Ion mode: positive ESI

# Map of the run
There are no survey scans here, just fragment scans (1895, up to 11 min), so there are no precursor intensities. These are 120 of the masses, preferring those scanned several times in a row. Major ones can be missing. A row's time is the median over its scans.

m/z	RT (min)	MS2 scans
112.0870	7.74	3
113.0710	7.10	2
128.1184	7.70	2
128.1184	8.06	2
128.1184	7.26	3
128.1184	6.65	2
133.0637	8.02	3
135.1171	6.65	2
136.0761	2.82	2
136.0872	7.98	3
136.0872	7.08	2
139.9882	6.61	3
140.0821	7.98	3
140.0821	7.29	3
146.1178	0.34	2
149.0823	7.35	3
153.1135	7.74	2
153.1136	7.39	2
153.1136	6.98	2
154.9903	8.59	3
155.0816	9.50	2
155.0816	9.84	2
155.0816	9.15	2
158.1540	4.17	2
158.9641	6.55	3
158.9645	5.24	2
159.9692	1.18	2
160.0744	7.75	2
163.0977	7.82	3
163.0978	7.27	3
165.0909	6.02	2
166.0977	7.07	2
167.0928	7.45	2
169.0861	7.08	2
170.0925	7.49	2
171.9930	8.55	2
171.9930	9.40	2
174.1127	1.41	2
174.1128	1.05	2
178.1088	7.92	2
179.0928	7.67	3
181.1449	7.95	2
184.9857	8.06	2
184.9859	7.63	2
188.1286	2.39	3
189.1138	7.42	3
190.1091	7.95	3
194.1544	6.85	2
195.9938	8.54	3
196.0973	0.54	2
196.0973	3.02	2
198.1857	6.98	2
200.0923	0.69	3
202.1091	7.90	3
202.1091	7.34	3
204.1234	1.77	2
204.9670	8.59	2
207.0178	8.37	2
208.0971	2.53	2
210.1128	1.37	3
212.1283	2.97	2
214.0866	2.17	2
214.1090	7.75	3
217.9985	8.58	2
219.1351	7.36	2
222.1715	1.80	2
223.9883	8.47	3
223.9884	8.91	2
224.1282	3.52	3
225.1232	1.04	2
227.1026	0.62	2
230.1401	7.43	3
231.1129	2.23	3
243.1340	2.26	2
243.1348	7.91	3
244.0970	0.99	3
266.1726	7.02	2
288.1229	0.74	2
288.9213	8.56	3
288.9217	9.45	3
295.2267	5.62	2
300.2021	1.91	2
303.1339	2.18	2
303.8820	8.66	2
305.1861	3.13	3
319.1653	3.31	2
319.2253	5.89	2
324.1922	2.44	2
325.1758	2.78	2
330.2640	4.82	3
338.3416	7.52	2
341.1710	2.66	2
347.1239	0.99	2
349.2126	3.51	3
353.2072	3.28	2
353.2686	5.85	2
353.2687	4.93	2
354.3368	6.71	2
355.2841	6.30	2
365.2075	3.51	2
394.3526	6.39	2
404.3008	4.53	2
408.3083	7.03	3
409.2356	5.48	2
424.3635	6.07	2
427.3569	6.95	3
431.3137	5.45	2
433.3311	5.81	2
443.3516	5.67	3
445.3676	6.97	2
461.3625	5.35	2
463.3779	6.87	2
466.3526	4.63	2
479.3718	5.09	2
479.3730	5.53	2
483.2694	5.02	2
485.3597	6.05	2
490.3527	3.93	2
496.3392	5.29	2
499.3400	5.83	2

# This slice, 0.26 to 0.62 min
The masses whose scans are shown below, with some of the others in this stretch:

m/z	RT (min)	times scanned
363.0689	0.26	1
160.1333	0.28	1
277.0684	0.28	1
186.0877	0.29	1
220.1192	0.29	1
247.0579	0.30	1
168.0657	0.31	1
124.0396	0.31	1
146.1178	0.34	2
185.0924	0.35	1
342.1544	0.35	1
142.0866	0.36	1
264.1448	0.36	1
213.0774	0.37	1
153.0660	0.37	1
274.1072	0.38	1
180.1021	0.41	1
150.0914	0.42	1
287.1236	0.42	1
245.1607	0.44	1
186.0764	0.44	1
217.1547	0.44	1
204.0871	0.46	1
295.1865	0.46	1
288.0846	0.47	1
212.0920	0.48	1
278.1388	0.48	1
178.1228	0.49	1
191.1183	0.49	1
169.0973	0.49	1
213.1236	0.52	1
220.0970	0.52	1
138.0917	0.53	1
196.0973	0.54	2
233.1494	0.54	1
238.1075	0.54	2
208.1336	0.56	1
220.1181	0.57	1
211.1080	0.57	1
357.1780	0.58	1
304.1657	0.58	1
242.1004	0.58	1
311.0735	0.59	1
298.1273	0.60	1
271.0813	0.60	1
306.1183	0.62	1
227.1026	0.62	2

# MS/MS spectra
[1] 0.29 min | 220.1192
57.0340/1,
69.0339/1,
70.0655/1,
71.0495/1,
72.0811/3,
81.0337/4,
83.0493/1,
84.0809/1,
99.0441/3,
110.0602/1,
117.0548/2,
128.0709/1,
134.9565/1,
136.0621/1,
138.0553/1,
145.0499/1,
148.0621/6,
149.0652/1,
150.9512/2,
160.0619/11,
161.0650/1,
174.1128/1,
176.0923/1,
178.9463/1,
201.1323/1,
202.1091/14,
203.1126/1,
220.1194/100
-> The ion is C10H14N5O+.
Assigned peaks: 220.1194 precursor; 202.1091 C10H12N5+; 160.0619 C7H6N5+; 148.0621 C6H6N5+; 136.0621 C5H6N5+; 110.0602 C6H8NO+; 84.0809 C5H10N+; 83.0493 C5H7O+; 81.0337 C5H5O+; 72.0811 C4H10N+; 71.0495 C4H7O+; 70.0655 C4H8N+; 69.0339 C4H5O+; 57.0340 C3H5O+

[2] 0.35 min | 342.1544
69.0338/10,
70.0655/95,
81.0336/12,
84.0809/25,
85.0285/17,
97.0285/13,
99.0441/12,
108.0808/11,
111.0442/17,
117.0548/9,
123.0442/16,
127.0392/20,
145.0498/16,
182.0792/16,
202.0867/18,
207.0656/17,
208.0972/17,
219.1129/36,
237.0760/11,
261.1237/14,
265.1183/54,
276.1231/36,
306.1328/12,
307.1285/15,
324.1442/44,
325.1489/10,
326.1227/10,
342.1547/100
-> Mass differences fit H2O to 324.1442, 2 H2O to 306.1328. Low-mass fragments fit 145.0498 C6H9O4+, 127.0392 C6H7O3+, 123.0442 C7H7O2+, 117.0548 C5H9O3+, 111.0442 C6H7O2+, 108.0808 C7H10N+, 99.0441 C5H7O2+, 97.0285 C5H5O2+, 85.0285 C4H5O2+, 84.0809 C5H10N+, 81.0336 C5H5O+, 70.0655 C4H8N+, 69.0338 C4H5O+. Formula: undetermined. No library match.

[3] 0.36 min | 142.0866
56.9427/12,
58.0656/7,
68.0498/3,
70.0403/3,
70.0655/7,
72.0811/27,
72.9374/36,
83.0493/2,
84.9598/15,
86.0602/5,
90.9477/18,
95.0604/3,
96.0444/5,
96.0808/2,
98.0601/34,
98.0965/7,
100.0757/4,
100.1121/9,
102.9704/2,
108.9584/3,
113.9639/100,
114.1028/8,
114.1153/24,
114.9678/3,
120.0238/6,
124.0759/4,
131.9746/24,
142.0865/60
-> Best ion formula, uncertain: C7H12NO2+. Much of the strong signal is not assigned to this ion.

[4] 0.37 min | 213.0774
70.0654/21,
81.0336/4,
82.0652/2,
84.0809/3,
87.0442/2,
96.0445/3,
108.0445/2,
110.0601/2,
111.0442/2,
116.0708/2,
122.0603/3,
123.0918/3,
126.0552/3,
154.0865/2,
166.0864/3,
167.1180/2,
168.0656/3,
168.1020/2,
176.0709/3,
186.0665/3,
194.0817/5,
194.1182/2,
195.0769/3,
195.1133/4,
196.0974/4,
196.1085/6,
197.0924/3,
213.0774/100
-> Mass differences fit HCN to 186.0665. Low-mass fragments fit 123.0918 C7H11N2+, 122.0603 C7H8NO+, 111.0442 C6H7O2+, 110.0601 C6H8NO+, 108.0445 C6H6NO+, 96.0445 C5H6NO+, 87.0442 C4H7O2+, 84.0809 C5H10N+, 82.0652 C5H8N+, 81.0336 C5H5O+, 70.0654 C4H8N+. Tentative formulas, best first: C11H9N4O+ 0.20. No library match.

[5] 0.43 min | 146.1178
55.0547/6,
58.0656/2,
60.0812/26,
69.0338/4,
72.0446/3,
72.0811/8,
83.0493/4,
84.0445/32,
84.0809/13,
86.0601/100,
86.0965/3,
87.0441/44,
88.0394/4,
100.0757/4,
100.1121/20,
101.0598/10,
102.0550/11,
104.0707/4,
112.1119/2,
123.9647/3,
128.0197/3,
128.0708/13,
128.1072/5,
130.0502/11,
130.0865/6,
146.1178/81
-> The ion is C7H16NO2+.
Assigned peaks: 146.1178 precursor; 130.0865 C6H12NO2+; 128.1072 C7H14NO+; 102.0550 C4H8NO2+; 101.0598 C5H9O2+; 100.1121 C6H14N+; 87.0441 C4H7O2+; 86.0601 C4H8NO+; 84.0809 C5H10N+; 84.0445 C4H6NO+; 83.0493 C5H7O+; 72.0811 C4H10N+; 69.0338 C4H5O+; 60.0812 C3H10N+; 55.0547 C4H7+

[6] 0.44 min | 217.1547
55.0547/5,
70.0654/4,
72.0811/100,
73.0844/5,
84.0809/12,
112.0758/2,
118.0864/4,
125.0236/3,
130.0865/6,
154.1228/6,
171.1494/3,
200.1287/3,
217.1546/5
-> Ion C10H21N2O3+, likely [M+H]+ of C10H20N2O3; structure open. Class: Carboxylic acids and derivatives.
Assigned peaks: 217.1546 precursor; 154.1228 C9H16NO+; 130.0865 C6H12NO2+; 84.0809 C5H10N+; 72.0811 C4H10N+; 55.0547 C4H7+

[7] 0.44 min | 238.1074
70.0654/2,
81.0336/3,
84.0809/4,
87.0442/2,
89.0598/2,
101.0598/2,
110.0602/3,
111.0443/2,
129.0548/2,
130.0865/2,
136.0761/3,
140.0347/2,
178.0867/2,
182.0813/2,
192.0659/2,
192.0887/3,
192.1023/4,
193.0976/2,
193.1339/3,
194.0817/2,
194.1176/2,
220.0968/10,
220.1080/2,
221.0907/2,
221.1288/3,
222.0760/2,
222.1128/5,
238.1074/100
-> Ion C12H16NO4+, likely [M+H]+ of C12H15NO4; structure open.
Assigned peaks: 238.1074 precursor; 222.0760 C11H12NO4+; 220.0968 C12H14NO3+; 194.1176 C11H16NO2+; 194.0817 C10H12NO3+; 192.1023 C11H14NO2+; 192.0659 C10H10NO3+; 182.0813 C9H12NO3+; 178.0867 C10H12NO2+; 140.0347 C6H6NO3+; 136.0761 C8H10NO+; 130.0865 C6H12NO2+; 129.0548 C6H9O3+; 111.0443 C6H7O2+; 110.0602 C6H8NO+; 101.0598 C5H9O2+; 89.0598 C4H9O2+; 87.0442 C4H7O2+; 84.0809 C5H10N+; 81.0336 C5H5O+; 70.0654 C4H8N+

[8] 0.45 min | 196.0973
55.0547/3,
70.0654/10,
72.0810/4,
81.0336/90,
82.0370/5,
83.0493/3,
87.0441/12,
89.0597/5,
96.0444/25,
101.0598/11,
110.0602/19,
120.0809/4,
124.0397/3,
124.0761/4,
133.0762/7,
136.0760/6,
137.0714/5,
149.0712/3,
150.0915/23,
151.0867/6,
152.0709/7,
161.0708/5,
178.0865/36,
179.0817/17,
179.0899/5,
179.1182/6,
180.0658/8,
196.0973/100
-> The ion is C10H14NO3+.
Assigned peaks: 196.0973 precursor; 180.0658 C9H10NO3+; 178.0865 C10H12NO2+; 152.0709 C8H10NO2+; 150.0915 C9H12NO+; 136.0760 C8H10NO+; 124.0761 C7H10NO+; 110.0602 C6H8NO+; 101.0598 C5H9O2+; 96.0444 C5H6NO+; 89.0597 C4H9O2+; 87.0441 C4H7O2+; 81.0336 C5H5O+; 72.0810 C4H10N+; 70.0654 C4H8N+

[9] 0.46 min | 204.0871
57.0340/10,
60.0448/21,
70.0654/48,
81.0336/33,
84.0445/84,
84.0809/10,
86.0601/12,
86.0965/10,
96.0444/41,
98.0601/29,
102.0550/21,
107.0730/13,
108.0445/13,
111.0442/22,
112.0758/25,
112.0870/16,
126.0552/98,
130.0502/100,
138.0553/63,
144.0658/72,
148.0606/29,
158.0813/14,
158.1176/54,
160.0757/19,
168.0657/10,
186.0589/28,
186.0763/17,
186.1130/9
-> Ion C8H14NO5+, likely [M+H]+ of C8H13NO5; structure open.
Assigned peaks: 186.0763 C8H12NO4+; 168.0657 C8H10NO3+; 158.0813 C7H12NO3+; 148.0606 C5H10NO4+; 144.0658 C6H10NO3+; 138.0553 C7H8NO2+; 130.0502 C5H8NO3+; 126.0552 C6H8NO2+; 112.0758 C6H10NO+; 111.0442 C6H7O2+; 108.0445 C6H6NO+; 107.0730 C7H9N+•; 102.0550 C4H8NO2+; 98.0601 C5H8NO+; 96.0444 C5H6NO+; 86.0965 C5H12N+; 86.0601 C4H8NO+; 84.0809 C5H10N+; 84.0445 C4H6NO+; 81.0336 C5H5O+; 70.0654 C4H8N+; 60.0448 C2H6NO+; 57.0340 C3H5O+
Chance of each structure for C8H13NO5 [M+H]+: 2-(propanoylamino)pentanedioic acid, CCC(=O)NC(CCC(=O)O)C(=O)O (0.22); not listed (0.78)

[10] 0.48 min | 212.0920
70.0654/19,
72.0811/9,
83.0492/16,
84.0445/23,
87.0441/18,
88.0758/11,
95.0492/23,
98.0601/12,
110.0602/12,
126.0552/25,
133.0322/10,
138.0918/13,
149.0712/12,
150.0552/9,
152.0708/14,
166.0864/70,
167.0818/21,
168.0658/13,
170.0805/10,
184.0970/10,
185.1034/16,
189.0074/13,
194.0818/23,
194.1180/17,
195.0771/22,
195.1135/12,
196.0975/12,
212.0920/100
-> Ion C10H14NO4+, likely [M+H]+ of C10H13NO4; structure open.
Assigned peaks: 212.0920 precursor; 194.0818 C10H12NO3+; 184.0970 C9H14NO3+; 170.0805 C8H12NO3+; 168.0658 C8H10NO3+; 166.0864 C9H12NO2+; 152.0708 C8H10NO2+; 150.0552 C8H8NO2+; 138.0918 C8H12NO+; 126.0552 C6H8NO2+; 110.0602 C6H8NO+; 98.0601 C5H8NO+; 95.0492 C6H7O+; 88.0758 C4H10NO+; 87.0441 C4H7O2+; 84.0445 C4H6NO+; 83.0492 C5H7O+; 72.0811 C4H10N+; 70.0654 C4H8N+

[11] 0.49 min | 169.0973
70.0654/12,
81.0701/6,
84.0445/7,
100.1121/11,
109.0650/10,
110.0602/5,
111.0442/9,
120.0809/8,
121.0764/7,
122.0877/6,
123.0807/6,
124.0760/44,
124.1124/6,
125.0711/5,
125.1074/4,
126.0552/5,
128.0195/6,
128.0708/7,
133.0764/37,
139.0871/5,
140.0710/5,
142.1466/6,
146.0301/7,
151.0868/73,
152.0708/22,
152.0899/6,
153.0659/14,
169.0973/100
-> Ion C8H13N2O2+, likely [M+H]+ of C8H12N2O2; structure open.
Assigned peaks: 169.0973 precursor; 153.0659 C7H9N2O2+; 152.0708 C8H10NO2+; 151.0868 C8H11N2O+; 140.0710 C7H10NO2+; 139.0871 C7H11N2O+; 133.0764 C8H9N2+; 128.0708 C6H10NO2+; 126.0552 C6H8NO2+; 125.1074 C7H13N2+; 125.0711 C6H9N2O+; 124.0760 C7H10NO+; 121.0764 C7H9N2+; 111.0442 C6H7O2+; 110.0602 C6H8NO+; 109.0650 C7H9O+; 84.0445 C4H6NO+; 81.0701 C6H9+; 70.0654 C4H8N+
Chance of each structure for C8H12N2O2 [M+H]+: 2-[5-(2-hydroxyethyl)pyrazin-2-yl]ethanol, OCCc1cnc(CCO)cn1 (0.30); 2-[3-(2-hydroxyethyl)pyrazin-2-yl]ethanol, OCCc1nccnc1CCO (0.11); not listed (0.59)

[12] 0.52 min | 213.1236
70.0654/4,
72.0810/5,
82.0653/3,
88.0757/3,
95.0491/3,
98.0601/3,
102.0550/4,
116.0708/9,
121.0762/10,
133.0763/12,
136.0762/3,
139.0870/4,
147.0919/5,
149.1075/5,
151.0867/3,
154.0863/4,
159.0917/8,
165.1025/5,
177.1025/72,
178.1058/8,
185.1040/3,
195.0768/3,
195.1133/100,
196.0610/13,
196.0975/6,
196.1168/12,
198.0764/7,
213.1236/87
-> Ion C10H17N2O3+, likely [M+H]+ of C10H16N2O3; structure open.
Assigned peaks: 213.1236 precursor; 196.0975 C10H14NO3+; 195.1133 C10H15N2O2+; 177.1025 C10H13N2O+; 165.1025 C9H13N2O+; 159.0917 C10H11N2+; 154.0863 C8H12NO2+; 149.1075 C9H13N2+; 147.0919 C9H11N2+; 133.0763 C8H9N2+; 121.0762 C7H9N2+; 116.0708 C5H10NO2+; 72.0810 C4H10N+; 70.0654 C4H8N+
Chance of each structure for C10H16N2O3 [M+H]+: OCCc1cnc(CCO)c(CCO)n1 (in silico) (0.15); CC(O)c1nc(CCO)cnc1CCO (in silico) (0.03); not listed (0.82)

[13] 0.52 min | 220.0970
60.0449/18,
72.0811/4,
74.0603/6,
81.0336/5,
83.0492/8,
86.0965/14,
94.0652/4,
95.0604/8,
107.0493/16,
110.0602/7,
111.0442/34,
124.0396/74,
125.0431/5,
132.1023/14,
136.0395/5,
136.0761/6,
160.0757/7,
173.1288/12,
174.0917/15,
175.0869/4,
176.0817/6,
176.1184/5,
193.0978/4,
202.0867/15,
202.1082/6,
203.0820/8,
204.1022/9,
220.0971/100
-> The ion is C12H14NO3+.
Assigned peaks: 220.0971 precursor; 202.0867 C12H12NO2+; 174.0917 C11H12NO+; 160.0757 C10H10NO+; 136.0761 C8H10NO+; 136.0395 C7H6NO2+; 124.0396 C6H6NO2+; 111.0442 C6H7O2+; 110.0602 C6H8NO+; 107.0493 C7H7O+; 94.0652 C6H8N+; 83.0492 C5H7O+; 81.0336 C5H5O+; 74.0603 C3H8NO+; 72.0811 C4H10N+; 60.0449 C2H6NO+

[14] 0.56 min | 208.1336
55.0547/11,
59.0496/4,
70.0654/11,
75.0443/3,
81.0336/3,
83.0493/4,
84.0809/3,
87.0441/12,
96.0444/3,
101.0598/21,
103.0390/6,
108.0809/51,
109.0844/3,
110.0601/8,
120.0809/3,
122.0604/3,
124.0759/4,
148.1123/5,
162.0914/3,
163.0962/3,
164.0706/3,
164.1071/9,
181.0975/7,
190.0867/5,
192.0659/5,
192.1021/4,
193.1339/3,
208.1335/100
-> The ion is C12H18NO2+.
Assigned peaks: 208.1335 precursor; 192.1021 C11H14NO2+; 164.1071 C10H14NO+; 164.0706 C9H10NO2+; 162.0914 C10H12NO+; 148.1123 C10H14N+; 124.0759 C7H10NO+; 122.0604 C7H8NO+; 120.0809 C8H10N+; 110.0601 C6H8NO+; 108.0809 C7H10N+; 101.0598 C5H9O2+; 96.0444 C5H6NO+; 87.0441 C4H7O2+; 84.0809 C5H10N+; 83.0493 C5H7O+; 81.0336 C5H5O+; 75.0443 C3H7O2+; 70.0654 C4H8N+; 59.0496 C3H7O+; 55.0547 C4H7+

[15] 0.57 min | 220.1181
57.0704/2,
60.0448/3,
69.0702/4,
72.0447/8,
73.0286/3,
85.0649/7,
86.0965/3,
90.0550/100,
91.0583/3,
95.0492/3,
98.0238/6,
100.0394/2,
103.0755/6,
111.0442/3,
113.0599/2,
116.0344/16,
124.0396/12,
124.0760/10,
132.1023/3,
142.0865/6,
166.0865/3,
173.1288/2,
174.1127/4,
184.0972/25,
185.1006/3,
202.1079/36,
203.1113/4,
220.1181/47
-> [M+H]+, C9H17NO5, CC(C)(CO)C(O)C(=O)NCCC(=O)O, pantothenic acid [level 2].
Assigned peaks: 220.1181 precursor; 202.1079 C9H16NO4+; 184.0972 C9H14NO3+; 174.1127 C8H16NO3+; 166.0865 C9H12NO2+; 142.0865 C7H12NO2+; 124.0760 C7H10NO+; 116.0344 C4H6NO3+; 113.0599 C6H9O2+; 103.0755 C5H11O2+; 100.0394 C4H6NO2+; 98.0238 C4H4NO2+; 95.0492 C6H7O+; 90.0550 C3H8NO2+; 86.0965 C5H12N+; 85.0649 C5H9O+; 73.0286 C3H5O2+; 72.0447 C3H6NO+; 69.0702 C5H9+; 57.0704 C4H9+

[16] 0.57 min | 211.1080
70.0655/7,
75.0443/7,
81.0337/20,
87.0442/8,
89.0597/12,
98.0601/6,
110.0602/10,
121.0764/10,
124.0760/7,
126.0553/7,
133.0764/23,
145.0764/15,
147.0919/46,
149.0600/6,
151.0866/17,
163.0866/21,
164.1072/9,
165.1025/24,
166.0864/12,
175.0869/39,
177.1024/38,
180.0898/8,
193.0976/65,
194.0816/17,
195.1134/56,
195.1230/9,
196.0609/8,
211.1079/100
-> Ion C10H15N2O3+, likely [M+H]+ of C10H14N2O3; structure open.
Assigned peaks: 211.1079 precursor; 194.0816 C10H12NO3+; 193.0976 C10H13N2O2+; 180.0898 C9H12N2O2+•; 175.0869 C10H11N2O+; 166.0864 C9H12NO2+; 165.1025 C9H13N2O+; 163.0866 C9H11N2O+; 151.0866 C8H11N2O+; 149.0600 C9H9O2+; 147.0919 C9H11N2+; 145.0764 C9H9N2+; 133.0764 C8H9N2+; 126.0553 C6H8NO2+; 124.0760 C7H10NO+; 121.0764 C7H9N2+; 110.0602 C6H8NO+; 98.0601 C5H8NO+; 89.0597 C4H9O2+; 87.0442 C4H7O2+; 81.0337 C5H5O+; 75.0443 C3H7O2+; 70.0655 C4H8N+

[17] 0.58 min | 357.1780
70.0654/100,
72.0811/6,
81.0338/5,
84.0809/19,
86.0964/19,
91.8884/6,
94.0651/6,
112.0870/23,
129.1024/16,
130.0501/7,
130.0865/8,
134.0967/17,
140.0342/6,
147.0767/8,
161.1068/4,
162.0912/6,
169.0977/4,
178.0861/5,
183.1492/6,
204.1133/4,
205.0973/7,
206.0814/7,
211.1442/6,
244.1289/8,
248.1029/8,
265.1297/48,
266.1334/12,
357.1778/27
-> Low-mass fragments fit 147.0767 C5H11N2O3+, 140.0342 C6H6NO3+, 134.0967 C9H12N+, 130.0865 C6H12NO2+, 130.0501 C5H8NO3+, 129.1024 C6H13N2O+, 112.0870 C5H10N3+, 94.0651 C6H8N+, 86.0964 C5H12N+, 84.0809 C5H10N+, 81.0338 C5H5O+, 72.0811 C4H10N+, 70.0654 C4H8N+. Formula: undetermined. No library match.

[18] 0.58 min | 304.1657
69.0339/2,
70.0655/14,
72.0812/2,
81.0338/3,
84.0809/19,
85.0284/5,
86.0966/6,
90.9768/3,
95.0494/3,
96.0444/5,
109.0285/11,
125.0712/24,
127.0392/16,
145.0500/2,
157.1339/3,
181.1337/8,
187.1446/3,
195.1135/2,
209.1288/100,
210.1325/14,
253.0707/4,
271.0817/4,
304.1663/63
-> Best ion formula, uncertain: C16H22N3O3+.
Assigned peaks: 304.1663 precursor; 209.1288 C11H17N2O2+; 181.1337 C10H17N2O+; 127.0392 C6H7O3+; 125.0712 C6H9N2O+; 109.0285 C6H5O2+; 96.0444 C5H6NO+; 86.0966 C5H12N+; 85.0284 C4H5O2+; 84.0809 C5H10N+; 70.0655 C4H8N+

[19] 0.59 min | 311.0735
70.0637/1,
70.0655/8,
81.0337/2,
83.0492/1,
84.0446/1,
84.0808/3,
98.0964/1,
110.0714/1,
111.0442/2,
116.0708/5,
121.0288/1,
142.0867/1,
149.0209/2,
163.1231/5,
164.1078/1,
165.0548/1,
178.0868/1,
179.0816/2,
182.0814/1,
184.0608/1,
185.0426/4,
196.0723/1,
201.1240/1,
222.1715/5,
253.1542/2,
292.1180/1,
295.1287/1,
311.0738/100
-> Mass differences fit C6H10O5 to 149.0209. Low-mass fragments fit 116.0708 C5H10NO2+, 111.0442 C6H7O2+, 110.0714 C5H8N3+, 98.0964 C6H12N+, 84.0808 C5H10N+, 84.0446 C4H6NO+, 83.0492 C5H7O+, 81.0337 C5H5O+, 70.0655 C4H8N+. Formula: undetermined. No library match.

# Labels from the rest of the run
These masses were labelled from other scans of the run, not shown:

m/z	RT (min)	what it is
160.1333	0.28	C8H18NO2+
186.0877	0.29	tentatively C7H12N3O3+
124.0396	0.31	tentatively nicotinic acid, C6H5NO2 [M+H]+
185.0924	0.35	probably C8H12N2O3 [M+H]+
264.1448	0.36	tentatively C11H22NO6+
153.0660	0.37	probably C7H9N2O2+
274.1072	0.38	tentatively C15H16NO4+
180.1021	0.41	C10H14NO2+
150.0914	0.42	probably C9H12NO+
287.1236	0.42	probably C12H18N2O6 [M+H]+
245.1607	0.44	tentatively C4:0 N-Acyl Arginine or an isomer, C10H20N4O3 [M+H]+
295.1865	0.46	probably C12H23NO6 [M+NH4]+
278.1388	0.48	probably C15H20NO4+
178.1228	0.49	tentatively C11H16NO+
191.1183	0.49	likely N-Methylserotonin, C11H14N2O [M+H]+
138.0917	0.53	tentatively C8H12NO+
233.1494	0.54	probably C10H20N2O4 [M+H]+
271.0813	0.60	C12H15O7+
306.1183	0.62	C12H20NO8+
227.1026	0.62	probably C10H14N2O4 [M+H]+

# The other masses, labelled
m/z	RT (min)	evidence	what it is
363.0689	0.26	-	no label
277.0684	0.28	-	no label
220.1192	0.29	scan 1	C10H14N5O+
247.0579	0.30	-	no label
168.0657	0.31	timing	probably [M+H-NH3]+ of the molecule that gives 185.0924 (C8H12N2O3)
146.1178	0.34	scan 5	C7H16NO2+
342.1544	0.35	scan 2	no label
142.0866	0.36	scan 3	tentatively C7H12NO2+ (the spectrum may be mixed)
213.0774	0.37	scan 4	no label
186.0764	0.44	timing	probably [M+H-H2O]+ of the molecule that gives 204.0871 (C8H13NO5)
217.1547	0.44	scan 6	probably C10H20N2O3 [M+H]+
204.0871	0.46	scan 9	probably C8H13NO5 [M+H]+
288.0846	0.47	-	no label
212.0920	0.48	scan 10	probably C10H13NO4 [M+H]+
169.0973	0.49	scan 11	probably C8H12N2O2 [M+H]+
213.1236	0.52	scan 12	probably C10H16N2O3 [M+H]+
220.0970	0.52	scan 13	C12H14NO3+
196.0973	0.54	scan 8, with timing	probably [M+H-NH3]+ of the molecule that gives 213.1236 (C10H16N2O3)
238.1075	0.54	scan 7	probably C12H15NO4 [M+H]+
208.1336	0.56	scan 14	C12H18NO2+
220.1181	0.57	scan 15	putatively pantothenic acid, C9H17NO5 [M+H]+
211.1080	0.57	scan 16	probably C10H14N2O3 [M+H]+
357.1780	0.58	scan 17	no label
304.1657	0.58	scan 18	tentatively C16H22N3O3+
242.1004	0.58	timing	probably [M+Na]+ of the molecule that gives 220.1181 (putatively pantothenic acid)
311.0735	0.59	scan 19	no label
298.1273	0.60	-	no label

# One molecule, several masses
- At 0.35 min, 2 masses probably come from one molecule, C8H12N2O3: 185.0924 [M+H]+ and 168.0657 [M+H-NH3]+.
- At 0.46 min, 2 masses probably come from one molecule, C8H13NO5: 204.0871 [M+H]+ and 186.0764 [M+H-H2O]+.
- At 0.52 min, 2 masses probably come from one molecule, C10H16N2O3: 213.1236 [M+H]+ and 196.0973 [M+H-NH3]+.
- At 0.57 min, 2 masses probably come from one molecule, putatively pantothenic acid (C9H17NO5): 220.1181 [M+H]+ and 242.1004 [M+Na]+.